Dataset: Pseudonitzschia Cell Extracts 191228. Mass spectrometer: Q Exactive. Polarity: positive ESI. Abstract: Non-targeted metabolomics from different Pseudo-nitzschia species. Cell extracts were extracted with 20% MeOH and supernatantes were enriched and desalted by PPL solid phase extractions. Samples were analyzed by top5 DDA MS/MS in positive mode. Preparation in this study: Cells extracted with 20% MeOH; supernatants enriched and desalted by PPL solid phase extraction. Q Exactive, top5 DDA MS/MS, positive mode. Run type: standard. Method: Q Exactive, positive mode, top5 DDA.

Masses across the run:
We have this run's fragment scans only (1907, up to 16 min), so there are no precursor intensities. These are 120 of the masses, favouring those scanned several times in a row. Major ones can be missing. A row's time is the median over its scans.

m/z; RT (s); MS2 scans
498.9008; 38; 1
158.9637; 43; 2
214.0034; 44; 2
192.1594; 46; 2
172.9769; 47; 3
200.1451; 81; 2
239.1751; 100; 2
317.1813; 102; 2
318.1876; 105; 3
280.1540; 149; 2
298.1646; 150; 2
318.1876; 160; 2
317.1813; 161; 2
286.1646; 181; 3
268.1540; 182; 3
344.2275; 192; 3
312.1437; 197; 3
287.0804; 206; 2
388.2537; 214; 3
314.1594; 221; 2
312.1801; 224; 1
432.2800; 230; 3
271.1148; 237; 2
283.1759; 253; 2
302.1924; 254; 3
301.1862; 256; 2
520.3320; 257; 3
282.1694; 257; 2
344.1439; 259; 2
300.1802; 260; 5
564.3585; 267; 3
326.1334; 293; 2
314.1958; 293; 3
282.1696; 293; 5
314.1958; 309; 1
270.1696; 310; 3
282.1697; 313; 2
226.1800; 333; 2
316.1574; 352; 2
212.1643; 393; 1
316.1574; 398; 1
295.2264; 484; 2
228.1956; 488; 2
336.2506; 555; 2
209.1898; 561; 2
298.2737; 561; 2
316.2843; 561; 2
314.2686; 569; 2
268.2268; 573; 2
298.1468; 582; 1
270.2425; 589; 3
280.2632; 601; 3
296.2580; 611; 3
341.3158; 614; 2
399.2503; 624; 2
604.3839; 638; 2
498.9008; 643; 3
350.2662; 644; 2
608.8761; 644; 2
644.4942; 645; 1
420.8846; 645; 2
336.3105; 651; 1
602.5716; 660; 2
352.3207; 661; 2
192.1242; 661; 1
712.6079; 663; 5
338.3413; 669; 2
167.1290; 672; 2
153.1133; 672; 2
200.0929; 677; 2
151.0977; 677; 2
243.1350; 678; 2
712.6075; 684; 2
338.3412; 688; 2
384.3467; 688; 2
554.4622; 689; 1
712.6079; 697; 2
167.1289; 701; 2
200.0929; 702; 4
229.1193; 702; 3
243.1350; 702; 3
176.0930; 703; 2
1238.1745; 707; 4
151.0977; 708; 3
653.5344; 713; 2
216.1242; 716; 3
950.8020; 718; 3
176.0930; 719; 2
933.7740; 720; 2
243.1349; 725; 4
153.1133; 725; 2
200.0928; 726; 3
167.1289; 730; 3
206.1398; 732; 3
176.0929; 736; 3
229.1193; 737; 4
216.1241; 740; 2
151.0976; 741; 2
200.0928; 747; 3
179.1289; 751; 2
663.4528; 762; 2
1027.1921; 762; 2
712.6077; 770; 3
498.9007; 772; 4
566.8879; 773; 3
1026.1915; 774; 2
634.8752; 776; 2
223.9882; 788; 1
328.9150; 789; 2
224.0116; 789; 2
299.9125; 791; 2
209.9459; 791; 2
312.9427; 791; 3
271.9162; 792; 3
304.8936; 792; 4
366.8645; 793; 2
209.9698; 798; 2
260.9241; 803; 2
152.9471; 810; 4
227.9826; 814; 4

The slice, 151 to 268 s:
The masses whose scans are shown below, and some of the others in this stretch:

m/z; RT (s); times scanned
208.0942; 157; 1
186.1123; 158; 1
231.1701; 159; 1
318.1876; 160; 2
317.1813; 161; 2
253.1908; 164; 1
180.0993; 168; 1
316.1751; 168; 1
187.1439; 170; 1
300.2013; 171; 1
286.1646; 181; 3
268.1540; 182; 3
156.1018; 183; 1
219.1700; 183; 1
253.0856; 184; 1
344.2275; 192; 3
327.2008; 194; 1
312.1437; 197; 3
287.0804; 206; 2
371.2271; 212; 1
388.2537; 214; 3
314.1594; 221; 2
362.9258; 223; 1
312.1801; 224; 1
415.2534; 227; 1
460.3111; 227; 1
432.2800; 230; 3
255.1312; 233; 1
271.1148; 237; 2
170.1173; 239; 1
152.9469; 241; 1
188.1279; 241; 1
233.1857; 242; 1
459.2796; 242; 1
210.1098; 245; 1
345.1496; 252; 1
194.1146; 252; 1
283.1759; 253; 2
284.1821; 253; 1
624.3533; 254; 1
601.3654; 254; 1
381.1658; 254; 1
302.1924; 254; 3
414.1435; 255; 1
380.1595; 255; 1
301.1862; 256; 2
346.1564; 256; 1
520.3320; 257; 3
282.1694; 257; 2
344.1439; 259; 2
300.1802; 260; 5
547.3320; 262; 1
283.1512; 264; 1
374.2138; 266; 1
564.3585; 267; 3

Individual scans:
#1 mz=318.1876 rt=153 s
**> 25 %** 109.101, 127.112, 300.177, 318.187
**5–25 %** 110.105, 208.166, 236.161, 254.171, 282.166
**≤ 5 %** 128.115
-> Losses from the precursor: H2O to 300.177, 2 H2O to 282.166, CH2O2 + H2O to 254.171. Formula: undetermined. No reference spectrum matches.

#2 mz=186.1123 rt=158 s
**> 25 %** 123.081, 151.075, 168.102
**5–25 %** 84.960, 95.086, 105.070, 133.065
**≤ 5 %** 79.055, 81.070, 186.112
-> Composition C9H16NO3+; not identified further. Confidence 1.00.
Peak assignments: 95.086: C7H11+ | 105.070: C8H9+ | 123.081: C8H11O+ | 133.065: C9H9O+ | 151.075: C9H11O2+ | 168.102: C9H14NO2+ | 186.112: precursor

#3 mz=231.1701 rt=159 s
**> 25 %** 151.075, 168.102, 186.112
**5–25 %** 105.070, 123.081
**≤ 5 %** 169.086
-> Ion formula probably C11H23N2O3+. Confidence 0.85.
Peak assignments: 105.070: C8H9+ | 123.081: C8H11O+ | 168.102: C9H14NO2+ | 186.112: C9H16NO3+

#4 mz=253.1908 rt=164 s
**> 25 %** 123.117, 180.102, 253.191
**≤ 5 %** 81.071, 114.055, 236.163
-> C14H25N2O2+; most likely C14H24N2O2 as [M+H]+. No structure assigned. Confidence 0.93.
Peak assignments: 81.071: C6H9+ | 123.117: C9H15+ | 180.102: C10H14NO2+ | 253.191: precursor
Ranked candidates for C14H24N2O2 [M+H]+: CC1CC(=O)N(C2CC(C)(C)NC(C)(C)C2)C1=O: 0.34 | 1-(2,2,6,6-tetramethylpiperidin-4-yl)piperidine-2,6-dione, CC1(C)CC(N2C(=O)CCCC2=O)CC(C)(C)N1: 0.15 | other: 0.51

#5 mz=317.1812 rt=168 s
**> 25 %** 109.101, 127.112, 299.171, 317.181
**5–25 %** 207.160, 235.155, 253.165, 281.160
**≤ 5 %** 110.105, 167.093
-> Losses from the precursor: H2O to 299.171, 2 H2O to 281.160, CH2O2 + H2O to 253.165. Formula: undetermined. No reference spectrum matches.

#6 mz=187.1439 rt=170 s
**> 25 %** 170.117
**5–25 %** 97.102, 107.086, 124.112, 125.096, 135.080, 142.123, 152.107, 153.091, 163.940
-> Composition C9H19N2O2+; not identified further. Confidence 1.00.
Peak assignments: 97.102: C7H13+ | 107.086: C8H11+ | 124.112: C8H14N+ | 125.096: C8H13O+ | 142.123: C8H16NO+ | 152.107: C9H14NO+ | 170.117: C9H16NO2+
Ranked candidates for C9H18N2O2 [M+H]+: nonanediamide, NC(=O)CCCCCCCC(N)=O: 0.37 | other: 0.63

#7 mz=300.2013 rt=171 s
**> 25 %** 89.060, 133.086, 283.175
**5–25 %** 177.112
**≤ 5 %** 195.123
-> [M+NH4]+ of C12H26O7: Hexaethylene glycol, OCCOCCOCCOCCOCCOCCO. Confidence 0.95.
Peak assignments: 89.060: C4H9O2+ from *CCOCCO | 133.086: C6H13O3+ from *CCOCCOCCO | 283.175: C12H27O7+
Ranked candidates for C12H26O7 [M+NH4]+: Hexaethylene glycol, OCCOCCOCCOCCOCCOCCO: 0.95 | other: 0.05

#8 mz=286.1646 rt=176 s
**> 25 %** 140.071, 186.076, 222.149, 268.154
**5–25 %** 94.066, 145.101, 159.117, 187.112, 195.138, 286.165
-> C14H24NO5+; most likely C14H23NO5 as [M+H]+. No structure assigned. Confidence 0.87.
Peak assignments: 94.066: C6H8N+ | 140.071: C7H10NO2+ | 145.101: C11H13+ | 159.117: C12H15+ | 186.076: C8H12NO4+ | 187.112: C13H15O+ | 195.138: C12H19O2+ | 222.149: C13H20NO2+ | 268.154: C14H22NO4+ | 286.165: precursor

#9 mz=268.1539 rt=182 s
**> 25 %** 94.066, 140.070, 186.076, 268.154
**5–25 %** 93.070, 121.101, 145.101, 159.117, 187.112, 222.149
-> Comes out with scan 8, and the two masses fit one molecule, C14H23NO5, as [M+H]+ there and [M+H-H2O]+ here. So this ion is probably C14H22NO4+.
Peak assignments: 93.070: C7H9+ | 94.066: C6H8N+ | 121.101: C9H13+ | 140.070: C7H10NO2+ | 145.101: C11H13+ | 159.117: C12H15+ | 186.076: C8H12NO4+ | 187.112: C13H15O+ | 222.149: C13H20NO2+ | 268.154: precursor

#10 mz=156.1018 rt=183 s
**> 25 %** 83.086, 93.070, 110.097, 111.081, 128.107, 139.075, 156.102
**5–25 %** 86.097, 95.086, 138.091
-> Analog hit: Norepinephrine | NCC(O)c1ccc(O)c(O)c1 | [M+H-H2O]+ | delta +4.0313 | +H4. That gives C8H14NO2+. The link is tentative.
Peak assignments: 83.086: C6H11+ | 93.070: C7H9+ | 95.086: C7H11+ | 110.097: C7H12N+ | 111.081: C7H11O+ | 128.107: C7H14NO+ | 138.091: C8H12NO+ | 139.075: C8H11O2+ | 156.102: precursor

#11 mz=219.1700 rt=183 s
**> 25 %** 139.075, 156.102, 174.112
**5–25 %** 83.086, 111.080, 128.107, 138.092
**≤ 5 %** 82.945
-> C10H23N2O3+; most likely C10H19NO3 as [M+NH4]+. No structure assigned. Confidence 0.86.
Peak assignments: 83.086: C6H11+ | 111.080: C7H11O+ | 128.107: C7H14NO+ | 138.092: C8H12NO+ | 156.102: C8H14NO2+ | 174.112: C8H16NO3+

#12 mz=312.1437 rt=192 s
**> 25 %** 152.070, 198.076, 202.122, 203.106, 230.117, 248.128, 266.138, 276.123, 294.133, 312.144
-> [M+H]+ of C15H21NO6; a weak lead is Domoic acid, CC(=CC=CC(C)C(=O)O)C1CNC(C(=O)O)C1CC(=O)O or something close to it. Confidence 0.57.
Peak assignments: 152.070: C8H10NO2+ | 198.076: C9H12NO4+ | 202.122: C13H16NO+ | 203.106: C13H15O2+ | 230.117: C14H16NO2+ | 248.128: C14H18NO3+ | 266.138: C14H20NO4+ | 276.123: C15H18NO4+ | 312.144: precursor
Ranked candidates for C15H21NO6 [M+H]+: Domoic acid, CC(=CC=CC(C)C(=O)O)C1CNC(C(=O)O)C1CC(=O)O: 0.46 | other: 0.54

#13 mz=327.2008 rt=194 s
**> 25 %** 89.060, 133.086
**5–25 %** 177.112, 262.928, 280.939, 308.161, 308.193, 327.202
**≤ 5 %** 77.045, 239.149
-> [M+H]+ of C14H30O8: heptaethylene glycol, OCCOCCOCCOCCOCCOCCOCCO. Confidence 0.94. Likely class: Organooxygen compounds.
Peak assignments: 89.060: C4H9O2+ from *CCOCCO | 133.086: C6H13O3+ from *CCOCCOCCO | 177.112: C8H17O4+ from *CCOCCOCCOCCO | 239.149: C10H23O6+ from *OCCOCCOCCOCCOCCO | 327.202: precursor
Ranked candidates for C14H30O8 [M+H]+: heptaethylene glycol, OCCOCCOCCOCCOCCOCCOCCO: 0.94 | other: 0.06

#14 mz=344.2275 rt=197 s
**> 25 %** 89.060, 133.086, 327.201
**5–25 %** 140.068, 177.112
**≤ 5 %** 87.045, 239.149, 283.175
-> Appears at about the same time as scan 13, and the two masses fit one molecule, C14H30O8, as [M+H]+ there and [M+NH4]+ here. [M+NH4]+ of C14H30O8: heptaethylene glycol, OCCOCCOCCOCCOCCOCCOCCO. Confidence 0.96.
Peak assignments: 89.060: C4H9O2+ from *CCOCCO | 133.086: C6H13O3+ from *CCOCCOCCO | 177.112: C8H17O4+ from *CCOCCOCCOCCO | 239.149: C10H23O6+ from *OCCOCCOCCOCCOCCO
Ranked candidates for C14H30O8 [M+NH4]+: heptaethylene glycol, OCCOCCOCCOCCOCCOCCOCCO: 0.96 | other: 0.04

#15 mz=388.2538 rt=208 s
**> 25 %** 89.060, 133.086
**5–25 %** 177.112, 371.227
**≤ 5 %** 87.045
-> [M+NH4]+ of C16H34O9: Octaethylene glycol, OCCOCCOCCOCCOCCOCCOCCOCCO. Confidence 0.91.
Peak assignments: 87.045: C4H7O2+ | 89.060: C4H9O2+ from *CCOCCO | 133.086: C6H13O3+ from *CCOCCOCCO | 177.112: C8H17O4+ from *CCOCCOCCOCCO | 371.227: C16H35O9+
Ranked candidates for C16H34O9 [M+NH4]+: Octaethylene glycol, OCCOCCOCCOCCOCCOCCOCCOCCO: 0.91 | other: 0.09

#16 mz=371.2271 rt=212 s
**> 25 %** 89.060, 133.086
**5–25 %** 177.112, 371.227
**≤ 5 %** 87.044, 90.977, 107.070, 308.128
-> Comes out with scan 15, and the two masses fit one molecule, C16H34O9, as [M+NH4]+ there and [M+H]+ here. The ion is then C16H35O9+.
Peak assignments: 87.044: C4H7O2+ | 89.060: C4H9O2+ | 133.086: C6H13O3+ | 177.112: C8H17O4+ | 371.227: precursor

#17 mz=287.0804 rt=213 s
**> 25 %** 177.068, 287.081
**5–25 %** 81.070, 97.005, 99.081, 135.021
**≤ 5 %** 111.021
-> [M+H]+ of C9H20O6P2, probably CCC1(COP(C)(=O)OC)COP(C)(=O)OC1. Confidence 0.78. Likely class: Organooxygen compounds.
Peak assignments: 81.070: C6H9+ | 97.005: CH6O3P+ | 99.081: C6H11O+ | 111.021: C2H8O3P+ | 135.021: C4H8O3P+ | 177.068: C7H14O3P+ from *CC1(CC)COP(C)(=O)OC1 | 287.081: precursor
Ranked candidates for C9H20O6P2 [M+H]+: CCC1(COP(C)(=O)OC)COP(C)(=O)OC1: 0.78 | other: 0.22

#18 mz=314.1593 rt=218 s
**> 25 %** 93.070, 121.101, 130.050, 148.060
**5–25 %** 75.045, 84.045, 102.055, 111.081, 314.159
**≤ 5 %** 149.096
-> Level 2: C15H23NO6 | [M+H]+ | C(C=C(C)C(=O)O)CC(C)=CCNC(CCC(=O)O)C(=O)O No standard was run, so an isomer is possible.
Peak assignments: 75.045: C3H7O2+ | 84.045: C4H6NO+ | 93.070: C7H9+ | 102.055: C4H8NO2+ | 111.081: C7H11O+ | 121.101: C9H13+ | 130.050: C5H8NO3+ | 148.060: C5H10NO4+ from *NC(CCC(=O)O)C(=O)O | 149.096: C10H13O+ | 314.159: precursor

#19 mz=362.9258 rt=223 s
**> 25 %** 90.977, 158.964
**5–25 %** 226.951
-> Likely salt cluster ion. Confidence 0.94.

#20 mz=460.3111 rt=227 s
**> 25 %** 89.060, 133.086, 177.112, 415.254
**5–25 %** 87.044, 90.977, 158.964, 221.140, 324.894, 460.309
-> [M+NH4]+ of C20H42O10; best candidate, uncertain: PEG-10EO, CCOCCOCCOCCOCCOCCOCCOCCOCCOCCO. Confidence 0.52. Likely class: Organooxygen compounds.
Peak assignments: 87.044: C4H7O2+ | 89.060: C4H9O2+ | 133.086: C6H13O3+ | 177.112: C8H17O4+ | 415.254: C18H39O10+ | 460.309: precursor
Ranked candidates for C20H42O10 [M+NH4]+: PEG-10EO, CCOCCOCCOCCOCCOCCOCCOCCOCCOCCO: 0.52 | other: 0.48

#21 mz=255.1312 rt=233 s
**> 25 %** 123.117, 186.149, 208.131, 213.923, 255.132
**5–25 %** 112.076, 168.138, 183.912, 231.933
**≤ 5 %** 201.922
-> Formula: undetermined. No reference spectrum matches.

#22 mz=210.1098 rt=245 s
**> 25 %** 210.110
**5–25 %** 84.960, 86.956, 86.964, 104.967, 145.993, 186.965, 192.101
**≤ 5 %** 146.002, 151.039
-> Composition C9H17NNaO3+; not identified further. This ion alone may not settle the call.

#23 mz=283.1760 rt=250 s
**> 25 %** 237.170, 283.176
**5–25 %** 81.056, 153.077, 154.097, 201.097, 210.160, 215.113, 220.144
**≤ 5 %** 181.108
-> Losses from the precursor: CH2O2 to 237.170, C5H8 to 215.113. Formula: undetermined. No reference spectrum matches.

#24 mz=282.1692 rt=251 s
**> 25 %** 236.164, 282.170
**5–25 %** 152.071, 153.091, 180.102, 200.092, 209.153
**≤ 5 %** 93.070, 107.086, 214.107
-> Putatively Dainic Acid A (C15H23NO4, [M+H]+): CC(C)=CCC=C(C)C1CNC(C(=O)O)C1CC(=O)O.
Peak assignments: 93.070: C7H9+ | 107.086: C8H11+ | 152.071: C8H10NO2+ | 153.091: C9H13O2+ | 180.102: C10H14NO2+ | 200.092: C9H14NO4+ | 209.153: C13H21O2+ | 214.107: C10H16NO4+ from *C=C(C)C1CNC(C(=O)O)C1CC(=O)O | 236.164: C14H22NO2+ | 282.170: precursor

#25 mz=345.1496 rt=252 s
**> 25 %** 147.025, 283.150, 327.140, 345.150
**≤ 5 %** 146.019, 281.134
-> Losses from the precursor: H2O to 327.140. Formula candidates: C11H25N2O10+, score 0.31. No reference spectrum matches.

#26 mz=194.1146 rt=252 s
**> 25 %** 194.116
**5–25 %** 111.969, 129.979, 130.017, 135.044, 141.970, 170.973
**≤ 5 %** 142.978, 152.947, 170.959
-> Ion formula probably C9H17NNaO2+. This ion alone may not settle the call.

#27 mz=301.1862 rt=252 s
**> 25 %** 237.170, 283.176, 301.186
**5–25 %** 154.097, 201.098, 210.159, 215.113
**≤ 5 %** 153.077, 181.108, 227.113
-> Losses from the precursor: H2O to 283.176, CH2O2 + H2O to 237.170. Formula: undetermined. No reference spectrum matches.

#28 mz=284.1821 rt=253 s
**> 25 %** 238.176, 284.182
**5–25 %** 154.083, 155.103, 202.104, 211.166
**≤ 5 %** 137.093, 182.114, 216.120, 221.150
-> Losses from the precursor: CH2O2 to 238.176, C5H8 to 216.120. Formula: undetermined. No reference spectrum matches.

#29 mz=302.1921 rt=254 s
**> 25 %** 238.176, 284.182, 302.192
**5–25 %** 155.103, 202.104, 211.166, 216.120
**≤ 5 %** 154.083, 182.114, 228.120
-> Losses from the precursor: H2O to 284.182, CH2O2 + H2O to 238.176. Formula: undetermined. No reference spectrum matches.

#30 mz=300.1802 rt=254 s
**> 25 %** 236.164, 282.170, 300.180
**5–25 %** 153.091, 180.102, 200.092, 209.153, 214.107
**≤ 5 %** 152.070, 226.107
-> Composition C15H26NO5+; not identified further. Confidence 0.99.
Peak assignments: 152.070: C8H10NO2+ | 153.091: C9H13O2+ | 180.102: C10H14NO2+ | 200.092: C9H14NO4+ | 209.153: C13H21O2+ | 214.107: C10H16NO4+ | 226.107: C11H16NO4+ | 236.164: C14H22NO2+ | 282.170: C15H24NO4+ | 300.180: precursor

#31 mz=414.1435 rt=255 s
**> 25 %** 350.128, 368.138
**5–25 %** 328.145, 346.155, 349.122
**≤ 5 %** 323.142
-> Losses from the precursor: CH2O2 to 368.138, CH2O2 + H2O to 350.128. Formula: undetermined. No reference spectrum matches.

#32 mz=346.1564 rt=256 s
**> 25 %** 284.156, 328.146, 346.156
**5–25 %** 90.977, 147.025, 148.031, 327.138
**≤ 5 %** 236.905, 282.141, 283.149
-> Formula candidates: C18H21FN3O3+, score 0.59. If right, neutral C18H20FN3O3, [M+H]+. If C18H21FN3O3+: peaks explained: 328.146 C18H19FN3O2+, 284.156 C17H19FN3+, 148.031 C7H3FN3+, 147.025 C9H4FO+. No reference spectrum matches.

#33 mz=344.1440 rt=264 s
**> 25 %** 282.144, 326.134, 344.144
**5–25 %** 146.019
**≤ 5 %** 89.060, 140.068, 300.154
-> Losses from the precursor: H2O to 326.134. Formula candidates: C16H27NO3PS+, score 0.12. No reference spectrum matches.

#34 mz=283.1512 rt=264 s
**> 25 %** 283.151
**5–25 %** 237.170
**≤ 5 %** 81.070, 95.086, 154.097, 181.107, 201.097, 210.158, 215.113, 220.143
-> Formula: undetermined. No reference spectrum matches.

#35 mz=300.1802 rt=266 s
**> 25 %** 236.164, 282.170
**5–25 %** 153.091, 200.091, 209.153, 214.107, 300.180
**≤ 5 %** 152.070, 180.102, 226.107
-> Composition C15H26NO5+; not identified further.

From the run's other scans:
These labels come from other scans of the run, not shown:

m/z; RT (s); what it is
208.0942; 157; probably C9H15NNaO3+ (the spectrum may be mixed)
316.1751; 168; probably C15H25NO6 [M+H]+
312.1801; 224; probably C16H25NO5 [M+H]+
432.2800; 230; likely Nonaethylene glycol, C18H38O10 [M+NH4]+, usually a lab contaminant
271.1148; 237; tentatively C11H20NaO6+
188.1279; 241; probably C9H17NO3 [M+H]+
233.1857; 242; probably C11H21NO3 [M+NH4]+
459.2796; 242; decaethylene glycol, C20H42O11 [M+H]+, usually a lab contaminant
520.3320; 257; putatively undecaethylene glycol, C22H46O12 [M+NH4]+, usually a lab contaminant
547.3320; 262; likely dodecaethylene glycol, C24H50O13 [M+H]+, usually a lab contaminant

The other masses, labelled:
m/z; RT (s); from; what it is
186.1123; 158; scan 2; C9H16NO3+
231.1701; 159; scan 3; tentatively C11H23N2O3+
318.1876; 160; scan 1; unassigned
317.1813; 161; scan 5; unassigned
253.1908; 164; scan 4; probably C14H24N2O2 [M+H]+
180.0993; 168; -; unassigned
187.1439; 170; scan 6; C9H19N2O2+
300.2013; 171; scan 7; Hexaethylene glycol, C12H26O7 [M+NH4]+, usually a lab contaminant
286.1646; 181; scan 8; probably C14H23NO5 [M+H]+
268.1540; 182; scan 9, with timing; probably [M+H-H2O]+ of the molecule that gives 286.1646 (C14H23NO5)
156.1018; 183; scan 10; C8H14NO2+
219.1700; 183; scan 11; probably C10H19NO3 [M+NH4]+
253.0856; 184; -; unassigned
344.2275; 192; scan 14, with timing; probably [M+NH4]+ of the molecule that gives 327.2008 (heptaethylene glycol), usually a lab contaminant
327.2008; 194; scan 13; heptaethylene glycol, C14H30O8 [M+H]+, usually a lab contaminant
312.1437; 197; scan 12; tentatively Domoic acid or an isomer, C15H21NO6 [M+H]+
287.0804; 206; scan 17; likely CCC1(COP(C)(=O)OC)COP(C)(=O)OC1, C9H20O6P2 [M+H]+, usually a lab contaminant
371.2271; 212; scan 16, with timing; probably [M+H]+ of the molecule that gives 388.2537 (Octaethylene glycol), usually a lab contaminant
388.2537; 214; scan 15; Octaethylene glycol, C16H34O9 [M+NH4]+, usually a lab contaminant
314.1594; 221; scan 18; putatively CC(=CCNC(CCC(=O)O)C(=O)O)CCC=C(C)C(=O)O, C15H23NO6 [M+H]+
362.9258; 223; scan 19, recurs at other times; probably a salt cluster ion (perhaps background, or a peak's tail)
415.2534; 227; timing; probably [M+H]+ of the molecule that gives 432.2800 (likely Nonaethylene glycol), usually a lab contaminant
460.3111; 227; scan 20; tentatively PEG-10EO, C20H42O10 [M+NH4]+, usually a lab contaminant
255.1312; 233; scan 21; unassigned
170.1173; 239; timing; probably [M+H-H2O]+ of the molecule that gives 188.1279 (C9H17NO3)
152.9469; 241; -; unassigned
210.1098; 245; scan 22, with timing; probably [M+Na]+ of the molecule that gives 188.1279 (C9H17NO3)
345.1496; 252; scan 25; unassigned
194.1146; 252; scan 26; tentatively C9H17NNaO2+
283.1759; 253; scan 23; unassigned
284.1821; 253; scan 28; unassigned
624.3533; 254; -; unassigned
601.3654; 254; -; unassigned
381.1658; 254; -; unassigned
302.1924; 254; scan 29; unassigned
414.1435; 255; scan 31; unassigned
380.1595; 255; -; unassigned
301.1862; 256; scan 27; unassigned
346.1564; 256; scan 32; unassigned
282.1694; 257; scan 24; putatively Dainic Acid A, C15H23NO4 [M+H]+
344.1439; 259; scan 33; unassigned
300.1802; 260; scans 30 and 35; C15H26NO5+
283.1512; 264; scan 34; unassigned
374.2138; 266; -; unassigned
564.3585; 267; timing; probably [M+NH4]+ of the molecule that gives 547.3320 (likely dodecaethylene glycol), usually a lab contaminant

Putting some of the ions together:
- At 181 s, 2 masses probably come from one molecule, C14H23NO5: 286.1646 [M+H]+ and 268.1540 [M+H-H2O]+.
- At 194 s, 2 masses probably come from one molecule, heptaethylene glycol (C14H30O8), usually a lab contaminant: 327.2008 [M+H]+ and 344.2275 [M+NH4]+.
- At 214 s, 2 masses probably come from one molecule, Octaethylene glycol (C16H34O9), usually a lab contaminant: 388.2537 [M+NH4]+ and 371.2271 [M+H]+.
- At 230 s, 2 masses probably come from one molecule, likely Nonaethylene glycol (C18H38O10), usually a lab contaminant: 432.2800 [M+NH4]+ and 415.2534 [M+H]+.
- At 241 s, 3 masses probably come from one molecule, C9H17NO3: 188.1279 [M+H]+, 210.1098 [M+Na]+ and 170.1173 [M+H-H2O]+.
- At 262 s, 2 masses probably come from one molecule, likely dodecaethylene glycol (C24H50O13), usually a lab contaminant: 547.3320 [M+H]+ and 564.3585 [M+NH4]+.